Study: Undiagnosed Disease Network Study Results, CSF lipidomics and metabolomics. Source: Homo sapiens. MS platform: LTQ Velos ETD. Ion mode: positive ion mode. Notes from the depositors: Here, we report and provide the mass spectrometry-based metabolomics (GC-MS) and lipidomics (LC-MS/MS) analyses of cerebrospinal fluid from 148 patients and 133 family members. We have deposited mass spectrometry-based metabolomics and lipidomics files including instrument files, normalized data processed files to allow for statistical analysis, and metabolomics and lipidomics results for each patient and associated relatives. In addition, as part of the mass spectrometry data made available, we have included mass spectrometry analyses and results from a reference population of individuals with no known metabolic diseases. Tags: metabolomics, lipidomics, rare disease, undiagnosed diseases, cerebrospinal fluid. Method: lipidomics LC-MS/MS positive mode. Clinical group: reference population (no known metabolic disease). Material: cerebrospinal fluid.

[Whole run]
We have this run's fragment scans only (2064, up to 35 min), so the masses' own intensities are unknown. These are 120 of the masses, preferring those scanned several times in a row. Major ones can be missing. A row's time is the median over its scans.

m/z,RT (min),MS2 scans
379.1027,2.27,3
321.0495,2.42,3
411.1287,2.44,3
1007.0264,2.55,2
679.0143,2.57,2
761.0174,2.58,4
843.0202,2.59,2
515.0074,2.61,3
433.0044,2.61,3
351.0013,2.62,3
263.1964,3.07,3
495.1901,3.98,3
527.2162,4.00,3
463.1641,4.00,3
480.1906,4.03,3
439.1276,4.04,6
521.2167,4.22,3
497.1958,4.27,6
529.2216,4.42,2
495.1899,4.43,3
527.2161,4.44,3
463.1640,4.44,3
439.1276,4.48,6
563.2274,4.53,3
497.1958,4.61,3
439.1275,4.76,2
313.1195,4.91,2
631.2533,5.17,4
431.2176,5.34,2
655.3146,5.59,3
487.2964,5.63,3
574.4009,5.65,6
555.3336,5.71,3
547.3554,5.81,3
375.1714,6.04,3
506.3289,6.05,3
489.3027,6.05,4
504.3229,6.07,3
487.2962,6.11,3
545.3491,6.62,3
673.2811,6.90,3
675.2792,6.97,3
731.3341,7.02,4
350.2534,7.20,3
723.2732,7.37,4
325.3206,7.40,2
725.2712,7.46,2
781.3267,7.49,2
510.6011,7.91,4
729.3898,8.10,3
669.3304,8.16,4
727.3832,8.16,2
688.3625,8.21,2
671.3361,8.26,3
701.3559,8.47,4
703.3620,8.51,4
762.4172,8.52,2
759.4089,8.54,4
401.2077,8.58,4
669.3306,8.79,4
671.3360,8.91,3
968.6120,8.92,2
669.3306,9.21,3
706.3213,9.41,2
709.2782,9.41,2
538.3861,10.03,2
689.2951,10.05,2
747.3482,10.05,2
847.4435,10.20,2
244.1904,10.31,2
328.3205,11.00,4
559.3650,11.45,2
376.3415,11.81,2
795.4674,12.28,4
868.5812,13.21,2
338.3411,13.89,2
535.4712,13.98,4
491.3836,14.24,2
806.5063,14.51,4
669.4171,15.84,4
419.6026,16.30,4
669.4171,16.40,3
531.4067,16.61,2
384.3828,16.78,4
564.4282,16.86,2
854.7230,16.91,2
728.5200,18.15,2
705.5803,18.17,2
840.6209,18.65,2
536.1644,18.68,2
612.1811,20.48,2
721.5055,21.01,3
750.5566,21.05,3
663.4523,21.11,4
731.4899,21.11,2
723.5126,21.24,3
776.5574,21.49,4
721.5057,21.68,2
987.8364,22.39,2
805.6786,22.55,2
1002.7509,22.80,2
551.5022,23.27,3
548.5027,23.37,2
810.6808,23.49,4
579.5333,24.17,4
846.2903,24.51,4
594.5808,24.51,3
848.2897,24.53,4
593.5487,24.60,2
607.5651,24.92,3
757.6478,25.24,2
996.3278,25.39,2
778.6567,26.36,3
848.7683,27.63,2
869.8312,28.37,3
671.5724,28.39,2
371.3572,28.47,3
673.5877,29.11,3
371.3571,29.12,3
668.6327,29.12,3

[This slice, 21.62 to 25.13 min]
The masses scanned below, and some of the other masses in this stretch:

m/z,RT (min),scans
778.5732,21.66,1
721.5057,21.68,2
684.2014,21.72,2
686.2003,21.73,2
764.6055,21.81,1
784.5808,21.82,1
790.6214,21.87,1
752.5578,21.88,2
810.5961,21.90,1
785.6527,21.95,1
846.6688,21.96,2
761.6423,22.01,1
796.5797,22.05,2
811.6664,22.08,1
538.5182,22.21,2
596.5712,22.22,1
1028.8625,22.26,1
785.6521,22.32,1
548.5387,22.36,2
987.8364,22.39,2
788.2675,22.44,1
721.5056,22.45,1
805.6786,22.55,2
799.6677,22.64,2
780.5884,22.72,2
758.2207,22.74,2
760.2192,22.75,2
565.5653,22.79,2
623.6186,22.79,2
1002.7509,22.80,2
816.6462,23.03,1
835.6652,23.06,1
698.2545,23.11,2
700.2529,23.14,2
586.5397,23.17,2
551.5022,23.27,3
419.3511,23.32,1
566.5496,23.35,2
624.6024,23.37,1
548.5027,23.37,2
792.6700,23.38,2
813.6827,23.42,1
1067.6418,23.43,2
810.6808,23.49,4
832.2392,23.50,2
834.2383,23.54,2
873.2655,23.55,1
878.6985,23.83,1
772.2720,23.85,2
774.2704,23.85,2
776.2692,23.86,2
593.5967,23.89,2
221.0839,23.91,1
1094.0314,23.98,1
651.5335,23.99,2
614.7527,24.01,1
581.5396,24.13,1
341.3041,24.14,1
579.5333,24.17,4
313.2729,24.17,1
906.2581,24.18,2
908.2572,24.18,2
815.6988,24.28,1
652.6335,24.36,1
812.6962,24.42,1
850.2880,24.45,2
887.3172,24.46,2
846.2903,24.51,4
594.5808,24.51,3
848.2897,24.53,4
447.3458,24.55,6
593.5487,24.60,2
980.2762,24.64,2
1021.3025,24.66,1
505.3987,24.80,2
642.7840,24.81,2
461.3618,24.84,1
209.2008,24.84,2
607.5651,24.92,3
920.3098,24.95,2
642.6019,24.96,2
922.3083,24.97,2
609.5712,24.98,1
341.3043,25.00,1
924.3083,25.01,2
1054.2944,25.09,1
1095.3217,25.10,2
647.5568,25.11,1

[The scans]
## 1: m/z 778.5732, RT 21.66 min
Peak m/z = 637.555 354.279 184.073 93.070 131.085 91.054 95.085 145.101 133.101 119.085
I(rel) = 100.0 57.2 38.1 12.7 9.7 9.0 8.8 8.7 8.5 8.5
Composition C45H81NO7P+; not identified further. Confidence 1.00. Class: Glycerophospholipids.
Peaks: 91.054 = C7H7+ | 93.070 = C7H9+ | 95.085 = C7H11+ | 119.085 = C9H11+ | 131.085 = C10H11+ | 133.101 = C10H13+ | 145.101 = C11H13+ | 184.073 = C5H15NO4P+ | 354.279 = C24H36NO+ | 637.555 = C43H73O3+

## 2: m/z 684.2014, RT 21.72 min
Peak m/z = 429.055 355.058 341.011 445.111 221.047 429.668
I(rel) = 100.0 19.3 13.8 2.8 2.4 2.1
Likely siloxane background ion. This scan alone may not settle the call. Confidence 0.93.

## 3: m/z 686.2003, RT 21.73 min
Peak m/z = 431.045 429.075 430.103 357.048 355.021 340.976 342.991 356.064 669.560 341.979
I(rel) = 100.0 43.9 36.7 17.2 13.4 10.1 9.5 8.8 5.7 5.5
Likely siloxane background ion. This scan alone may not settle the call. Confidence 0.93.

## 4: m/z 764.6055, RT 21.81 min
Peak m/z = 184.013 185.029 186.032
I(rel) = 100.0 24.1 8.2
Tentative composition C42H85NO8P+. The selected precursor is its M+2 isotope peak. Confidence 0.52.

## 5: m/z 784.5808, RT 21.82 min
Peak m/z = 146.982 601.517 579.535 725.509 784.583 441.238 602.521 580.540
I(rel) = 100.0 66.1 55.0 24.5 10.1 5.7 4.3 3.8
Tentative composition C42H84NNaO8P+. Confidence 0.63. Class: Glycerophospholipids.
Peaks: 146.982 = C2H5NaO4P+ | 441.238 = C21H39NaO6P+ | 579.535 = C37H71O4+ | 725.509 = C39H75NaO8P+ (C3H9N lost) | 784.583 = C42H84NNaO8P+ (precursor)

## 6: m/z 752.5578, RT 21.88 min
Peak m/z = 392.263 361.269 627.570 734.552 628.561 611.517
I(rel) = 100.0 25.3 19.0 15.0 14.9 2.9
Tentative composition C43H79NO7P+.

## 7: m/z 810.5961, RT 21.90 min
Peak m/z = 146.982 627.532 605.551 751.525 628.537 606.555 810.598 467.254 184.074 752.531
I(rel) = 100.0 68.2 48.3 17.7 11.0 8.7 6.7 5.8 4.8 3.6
Composition C44H86NNaO8P+; not identified further. Confidence 0.94. Class: Glycerophospholipids.
Peaks: 146.982 = C2H5NaO4P+ | 467.254 = C23H41NaO6P+ | 605.551 = C39H73O4+ | 751.525 = C41H77NaO8P+ (C3H9N lost) | 810.598 = C44H86NNaO8P+ (precursor)

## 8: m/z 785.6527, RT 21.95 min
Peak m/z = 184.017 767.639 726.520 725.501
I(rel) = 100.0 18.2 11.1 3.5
Tentative composition C45H90N2O6P+.

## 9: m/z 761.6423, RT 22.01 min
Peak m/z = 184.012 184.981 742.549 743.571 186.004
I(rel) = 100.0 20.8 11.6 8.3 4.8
A weak lead: SM 38:1;O2, C43H87N2O6P, [M+H]+. The selected precursor is its M+2 isotope peak. Confidence 0.61.

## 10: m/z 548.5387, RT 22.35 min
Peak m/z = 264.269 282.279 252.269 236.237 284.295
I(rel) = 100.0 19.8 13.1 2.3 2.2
Level 3: Cer 18:1;O2/18:0 | C36H71NO3 | [M+H-H2O]+.
Peaks: 252.269 = C17H34N+ | 264.269 = C18H34N+ | 282.279 = C18H36NO+

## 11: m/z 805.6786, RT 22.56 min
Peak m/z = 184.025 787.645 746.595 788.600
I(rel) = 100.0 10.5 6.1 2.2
Tentative composition C45H94N2O7P+. This scan alone may not settle the call.

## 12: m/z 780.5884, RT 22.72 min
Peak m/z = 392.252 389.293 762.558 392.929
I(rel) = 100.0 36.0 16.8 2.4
Tentative composition C45H83NO7P+.

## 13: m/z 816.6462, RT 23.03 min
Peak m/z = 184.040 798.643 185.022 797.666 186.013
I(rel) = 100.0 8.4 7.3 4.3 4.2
Tentative composition C46H91NO8P+. This scan alone may not settle the call. Confidence 0.72.
Peaks: 184.040 = C11H6NO2+ | 185.022 = C4H10O6P+

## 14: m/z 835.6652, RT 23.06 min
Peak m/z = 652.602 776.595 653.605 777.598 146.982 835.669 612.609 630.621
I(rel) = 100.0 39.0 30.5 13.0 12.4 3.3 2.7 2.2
Ion C47H93N2NaO6P+, likely [M+Na]+ of C47H93N2O6P; structure open. Confidence 0.95. Class: Sphingolipids.
Peaks: 146.982 = C2H5NaO4P+ | 776.595 = C44H84NNaO6P+ (C3H9N lost) | 835.669 = C47H93N2NaO6P+ (precursor)

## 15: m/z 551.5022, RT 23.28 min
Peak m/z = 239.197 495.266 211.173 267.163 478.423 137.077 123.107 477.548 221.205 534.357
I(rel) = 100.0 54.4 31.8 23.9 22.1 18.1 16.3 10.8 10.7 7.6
Composition C35H67O4+; not identified further. This scan alone may not settle the call.

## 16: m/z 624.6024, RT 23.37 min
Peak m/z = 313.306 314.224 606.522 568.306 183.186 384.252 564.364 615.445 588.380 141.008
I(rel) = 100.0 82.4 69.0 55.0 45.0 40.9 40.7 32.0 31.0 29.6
No formula scored well. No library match.

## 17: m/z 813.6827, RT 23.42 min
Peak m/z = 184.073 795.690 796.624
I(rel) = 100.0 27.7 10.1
[M+H]+ of SM 42:2;O2, C47H93N2O6P. Confidence 0.92.
Peaks: 184.073 = C5H15NO4P+

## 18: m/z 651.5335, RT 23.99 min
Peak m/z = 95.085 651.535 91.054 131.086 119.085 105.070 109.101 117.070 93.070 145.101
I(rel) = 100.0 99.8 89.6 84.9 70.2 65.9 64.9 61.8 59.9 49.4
Ion C43H71O4+, likely [M+H-H2O]+ of C43H72O5; structure open. Confidence 0.95.
Peaks: 91.054 = C7H7+ | 93.070 = C7H9+ | 95.085 = C7H11+ | 105.070 = C8H9+ | 109.101 = C8H13+ | 117.070 = C9H9+ | 119.085 = C9H11+ | 131.086 = C10H11+ | 145.101 = C11H13+ | 651.535 = C43H71O4+ (precursor)

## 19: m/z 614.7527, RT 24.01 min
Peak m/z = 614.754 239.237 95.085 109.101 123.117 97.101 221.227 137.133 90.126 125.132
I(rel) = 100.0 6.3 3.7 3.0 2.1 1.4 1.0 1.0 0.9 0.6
By mass alone: 137.133 C10H17+, 125.132 C9H17+, 123.117 C9H15+, 109.101 C8H13+, 97.101 C7H13+, 95.085 C7H11+. No formula scored well. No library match.

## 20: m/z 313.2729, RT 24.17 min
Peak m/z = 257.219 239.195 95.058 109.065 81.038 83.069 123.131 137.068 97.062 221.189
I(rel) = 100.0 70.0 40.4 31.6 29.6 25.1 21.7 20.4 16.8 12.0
Tentative composition C19H37O3+. This scan alone may not settle the call. Some main peaks are unassigned, so the spectrum may be mixed.

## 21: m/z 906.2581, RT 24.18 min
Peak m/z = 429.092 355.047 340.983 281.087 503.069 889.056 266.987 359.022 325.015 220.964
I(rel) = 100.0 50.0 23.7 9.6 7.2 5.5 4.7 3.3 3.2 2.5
Likely siloxane background ion. This scan alone may not settle the call. Confidence 0.93.

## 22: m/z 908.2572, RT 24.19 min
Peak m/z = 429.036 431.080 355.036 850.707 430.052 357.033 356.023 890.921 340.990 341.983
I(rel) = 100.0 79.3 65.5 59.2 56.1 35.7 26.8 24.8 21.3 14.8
Likely siloxane background ion. This scan alone may not settle the call. Confidence 0.93.

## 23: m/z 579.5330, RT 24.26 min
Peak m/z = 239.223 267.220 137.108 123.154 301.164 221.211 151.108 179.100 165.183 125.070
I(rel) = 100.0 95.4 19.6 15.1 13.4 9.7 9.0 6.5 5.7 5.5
Composition C37H71O4+; not identified further. This scan alone may not settle the call.

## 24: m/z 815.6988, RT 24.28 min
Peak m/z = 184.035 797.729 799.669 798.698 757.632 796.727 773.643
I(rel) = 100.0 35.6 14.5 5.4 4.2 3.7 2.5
Tentative composition C47H96N2O6P+.

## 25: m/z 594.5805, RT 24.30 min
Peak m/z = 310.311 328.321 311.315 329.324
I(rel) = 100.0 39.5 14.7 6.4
Ion C38H76NO3+, likely [M+H]+ of C38H75NO3; structure open. Confidence 0.99. Class: Fatty Acyls.
Structure candidates for C38H75NO3 [M+H]+, most likely first: 0.18 2-(octadecanoylamino)ethyl octadecanoate, CCCCCCCCCCCCCCCCCC(=O)NCCOC(=O)CCCCCCCCCCCCCCCCC | 0.03 N-(2-hydroxyethyl)-N-octadecanoyloctadecanamide, CCCCCCCCCCCCCCCCCC(=O)N(CCO)C(=O)CCCCCCCCCCCCCCCCC | 0.79 not listed
Peaks: 310.311 = C20H40NO+ | 328.321 = C20H42NO2+

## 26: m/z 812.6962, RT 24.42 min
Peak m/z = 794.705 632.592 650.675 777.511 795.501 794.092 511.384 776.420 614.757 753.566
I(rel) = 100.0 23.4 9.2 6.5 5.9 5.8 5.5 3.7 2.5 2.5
Tentative composition C48H94NO8+. Some main peaks are unassigned, so the spectrum may be mixed.

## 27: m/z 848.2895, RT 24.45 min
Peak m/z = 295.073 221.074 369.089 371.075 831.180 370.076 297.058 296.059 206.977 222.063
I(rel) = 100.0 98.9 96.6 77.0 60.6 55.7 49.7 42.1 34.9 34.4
Likely siloxane background ion. This scan alone may not settle the call. Confidence 0.93.

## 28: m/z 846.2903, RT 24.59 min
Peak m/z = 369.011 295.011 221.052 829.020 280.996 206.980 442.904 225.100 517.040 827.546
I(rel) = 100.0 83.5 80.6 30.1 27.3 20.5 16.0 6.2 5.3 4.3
Likely siloxane background ion. This scan alone may not settle the call. Confidence 0.93.

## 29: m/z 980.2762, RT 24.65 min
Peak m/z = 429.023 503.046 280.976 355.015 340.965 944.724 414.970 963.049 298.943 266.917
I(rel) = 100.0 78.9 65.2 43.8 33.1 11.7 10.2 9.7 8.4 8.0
Likely siloxane background ion. This scan alone may not settle the call. Confidence 0.93.

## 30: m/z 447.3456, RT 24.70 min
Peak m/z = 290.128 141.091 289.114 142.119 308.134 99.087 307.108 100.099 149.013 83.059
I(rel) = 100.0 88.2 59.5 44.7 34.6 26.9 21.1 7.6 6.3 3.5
Tentative composition C28H47O4+. Some main peaks are unassigned, so the spectrum may be mixed.

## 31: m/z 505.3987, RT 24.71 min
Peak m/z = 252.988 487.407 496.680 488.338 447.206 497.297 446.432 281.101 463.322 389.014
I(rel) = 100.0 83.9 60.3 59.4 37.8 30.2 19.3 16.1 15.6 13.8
Tentative composition C30H53N2O4+. This scan alone may not settle the call. Some main peaks are unassigned, so the spectrum may be mixed.

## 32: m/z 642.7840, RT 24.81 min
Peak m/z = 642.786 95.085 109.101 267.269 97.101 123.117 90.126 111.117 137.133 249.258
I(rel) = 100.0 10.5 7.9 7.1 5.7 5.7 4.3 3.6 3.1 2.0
By mass alone: 137.133 C10H17+, 123.117 C9H15+, 111.117 C8H15+, 109.101 C8H13+, 97.101 C7H13+, 95.085 C7H11+. No formula scored well. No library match.

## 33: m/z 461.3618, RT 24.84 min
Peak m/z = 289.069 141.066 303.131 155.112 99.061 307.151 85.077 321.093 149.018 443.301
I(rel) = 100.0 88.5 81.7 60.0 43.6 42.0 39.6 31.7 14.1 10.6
Tentative composition C29H49O4+. This scan alone may not settle the call. Some main peaks are unassigned, so the spectrum may be mixed.

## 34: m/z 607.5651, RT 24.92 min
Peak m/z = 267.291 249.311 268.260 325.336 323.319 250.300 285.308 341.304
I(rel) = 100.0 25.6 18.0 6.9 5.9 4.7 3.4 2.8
Composition C39H75O4+; not identified further. This scan alone may not settle the call. Some main peaks are unassigned, so the spectrum may be mixed.

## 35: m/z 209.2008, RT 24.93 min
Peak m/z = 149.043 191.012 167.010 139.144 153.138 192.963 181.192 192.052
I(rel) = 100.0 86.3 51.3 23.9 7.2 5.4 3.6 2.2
Composition C13H25N2+; not identified further. This scan alone may not settle the call. Some main peaks are unassigned, so the spectrum may be mixed.

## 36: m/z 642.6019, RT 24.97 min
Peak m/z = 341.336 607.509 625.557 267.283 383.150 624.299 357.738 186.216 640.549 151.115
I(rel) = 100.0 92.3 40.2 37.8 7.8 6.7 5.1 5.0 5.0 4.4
Tentative composition C39H80NO5+.

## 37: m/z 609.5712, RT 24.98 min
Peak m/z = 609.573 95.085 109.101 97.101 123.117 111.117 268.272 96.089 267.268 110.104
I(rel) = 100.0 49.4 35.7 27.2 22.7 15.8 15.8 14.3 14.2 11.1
Tentative composition C39H75O4+. The selected precursor is its M+2 isotope peak. Confidence 0.66.

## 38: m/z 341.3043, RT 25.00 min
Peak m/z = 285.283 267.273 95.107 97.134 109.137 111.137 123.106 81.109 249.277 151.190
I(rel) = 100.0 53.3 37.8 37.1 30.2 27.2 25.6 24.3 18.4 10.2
Tentative composition C21H41O3+. This scan alone may not settle the call. Some main peaks are unassigned, so the spectrum may be mixed.

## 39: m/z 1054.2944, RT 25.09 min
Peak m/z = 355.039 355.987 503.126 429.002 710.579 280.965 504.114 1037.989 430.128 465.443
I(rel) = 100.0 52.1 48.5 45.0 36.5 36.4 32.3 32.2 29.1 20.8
Likely siloxane background ion. This scan alone may not settle the call. Confidence 0.93.

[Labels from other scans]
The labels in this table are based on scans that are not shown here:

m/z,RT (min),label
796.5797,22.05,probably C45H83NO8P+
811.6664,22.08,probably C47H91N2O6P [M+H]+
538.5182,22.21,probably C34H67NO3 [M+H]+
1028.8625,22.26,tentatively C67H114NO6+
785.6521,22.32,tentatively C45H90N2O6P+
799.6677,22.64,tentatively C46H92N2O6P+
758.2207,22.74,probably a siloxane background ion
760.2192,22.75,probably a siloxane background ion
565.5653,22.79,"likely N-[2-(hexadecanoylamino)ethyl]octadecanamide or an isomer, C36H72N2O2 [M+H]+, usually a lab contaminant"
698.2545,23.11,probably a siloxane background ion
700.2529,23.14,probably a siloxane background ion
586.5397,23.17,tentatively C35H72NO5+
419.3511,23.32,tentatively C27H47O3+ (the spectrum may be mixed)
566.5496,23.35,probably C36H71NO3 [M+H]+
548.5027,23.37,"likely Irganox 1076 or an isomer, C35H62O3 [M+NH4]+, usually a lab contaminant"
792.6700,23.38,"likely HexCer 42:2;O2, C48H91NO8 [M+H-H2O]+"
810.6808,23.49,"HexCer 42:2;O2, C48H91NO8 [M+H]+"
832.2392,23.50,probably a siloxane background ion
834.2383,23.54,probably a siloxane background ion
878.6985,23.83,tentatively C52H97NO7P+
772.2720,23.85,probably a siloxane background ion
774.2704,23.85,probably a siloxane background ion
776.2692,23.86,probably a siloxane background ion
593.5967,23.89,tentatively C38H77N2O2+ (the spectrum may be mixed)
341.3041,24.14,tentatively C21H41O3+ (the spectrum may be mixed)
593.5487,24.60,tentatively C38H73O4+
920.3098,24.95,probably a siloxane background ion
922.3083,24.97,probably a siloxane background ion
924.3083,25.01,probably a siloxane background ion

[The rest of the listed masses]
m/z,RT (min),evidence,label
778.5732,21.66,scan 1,C45H81NO7P+
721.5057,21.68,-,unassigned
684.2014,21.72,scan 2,probably a siloxane background ion
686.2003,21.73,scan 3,probably a siloxane background ion
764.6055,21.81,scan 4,perhaps an isotope peak of C42H85NO8P+
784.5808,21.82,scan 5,tentatively C42H84NNaO8P+
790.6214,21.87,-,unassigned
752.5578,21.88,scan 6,tentatively C43H79NO7P+
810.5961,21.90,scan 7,C44H86NNaO8P+
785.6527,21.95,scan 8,tentatively C45H90N2O6P+
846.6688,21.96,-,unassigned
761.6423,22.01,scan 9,perhaps an isotope peak of C43H88N2O6P+
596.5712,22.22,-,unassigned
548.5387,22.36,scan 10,"Cer 18:1;O2/18:0, C36H71NO3 [M+H-H2O]+"
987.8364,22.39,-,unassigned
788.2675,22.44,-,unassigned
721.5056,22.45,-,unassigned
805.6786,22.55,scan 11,tentatively C45H94N2O7P+
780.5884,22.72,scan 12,tentatively C45H83NO7P+
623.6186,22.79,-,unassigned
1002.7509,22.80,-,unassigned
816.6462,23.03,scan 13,tentatively C46H91NO8P+
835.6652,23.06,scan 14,probably C47H93N2O6P [M+Na]+
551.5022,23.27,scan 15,probably C35H67O4+
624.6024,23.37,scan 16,unassigned
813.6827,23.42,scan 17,"SM 42:2;O2, C47H93N2O6P [M+H]+"
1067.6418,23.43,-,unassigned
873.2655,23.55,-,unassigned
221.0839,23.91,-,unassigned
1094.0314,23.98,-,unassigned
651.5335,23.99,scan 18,probably C43H72O5 [M+H-H2O]+
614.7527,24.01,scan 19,unassigned
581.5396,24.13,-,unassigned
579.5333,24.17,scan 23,probably C37H71O4+
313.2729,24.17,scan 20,tentatively C19H37O3+ (the spectrum may be mixed)
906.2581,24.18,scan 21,probably a siloxane background ion
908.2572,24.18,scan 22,probably a siloxane background ion
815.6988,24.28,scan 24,tentatively C47H96N2O6P+
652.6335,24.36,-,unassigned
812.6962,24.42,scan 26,tentatively C48H94NO8+ (the spectrum may be mixed)
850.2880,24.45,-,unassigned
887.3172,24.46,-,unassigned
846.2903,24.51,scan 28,probably a siloxane background ion
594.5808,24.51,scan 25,probably C38H75NO3 [M+H]+
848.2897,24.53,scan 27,probably a siloxane background ion
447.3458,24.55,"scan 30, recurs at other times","tentatively C28H47O4+ (the spectrum may be mixed) (perhaps background, or a peak's tail)"
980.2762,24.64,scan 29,probably a siloxane background ion
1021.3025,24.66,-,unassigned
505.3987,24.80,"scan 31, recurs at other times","tentatively C30H53N2O4+ (the spectrum may be mixed) (perhaps background, or a peak's tail)"
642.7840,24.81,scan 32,unassigned
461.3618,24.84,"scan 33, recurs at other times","tentatively C29H49O4+ (the spectrum may be mixed) (perhaps background, or a peak's tail)"
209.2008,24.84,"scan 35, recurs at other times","probably C13H25N2+ (the spectrum may be mixed) (perhaps background, or a peak's tail)"
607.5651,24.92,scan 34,probably C39H75O4+ (the spectrum may be mixed)
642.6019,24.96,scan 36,tentatively C39H80NO5+
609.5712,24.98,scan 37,perhaps an isotope peak of C39H75O4+
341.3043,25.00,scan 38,tentatively C21H41O3+ (the spectrum may be mixed)
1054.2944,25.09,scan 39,probably a siloxane background ion
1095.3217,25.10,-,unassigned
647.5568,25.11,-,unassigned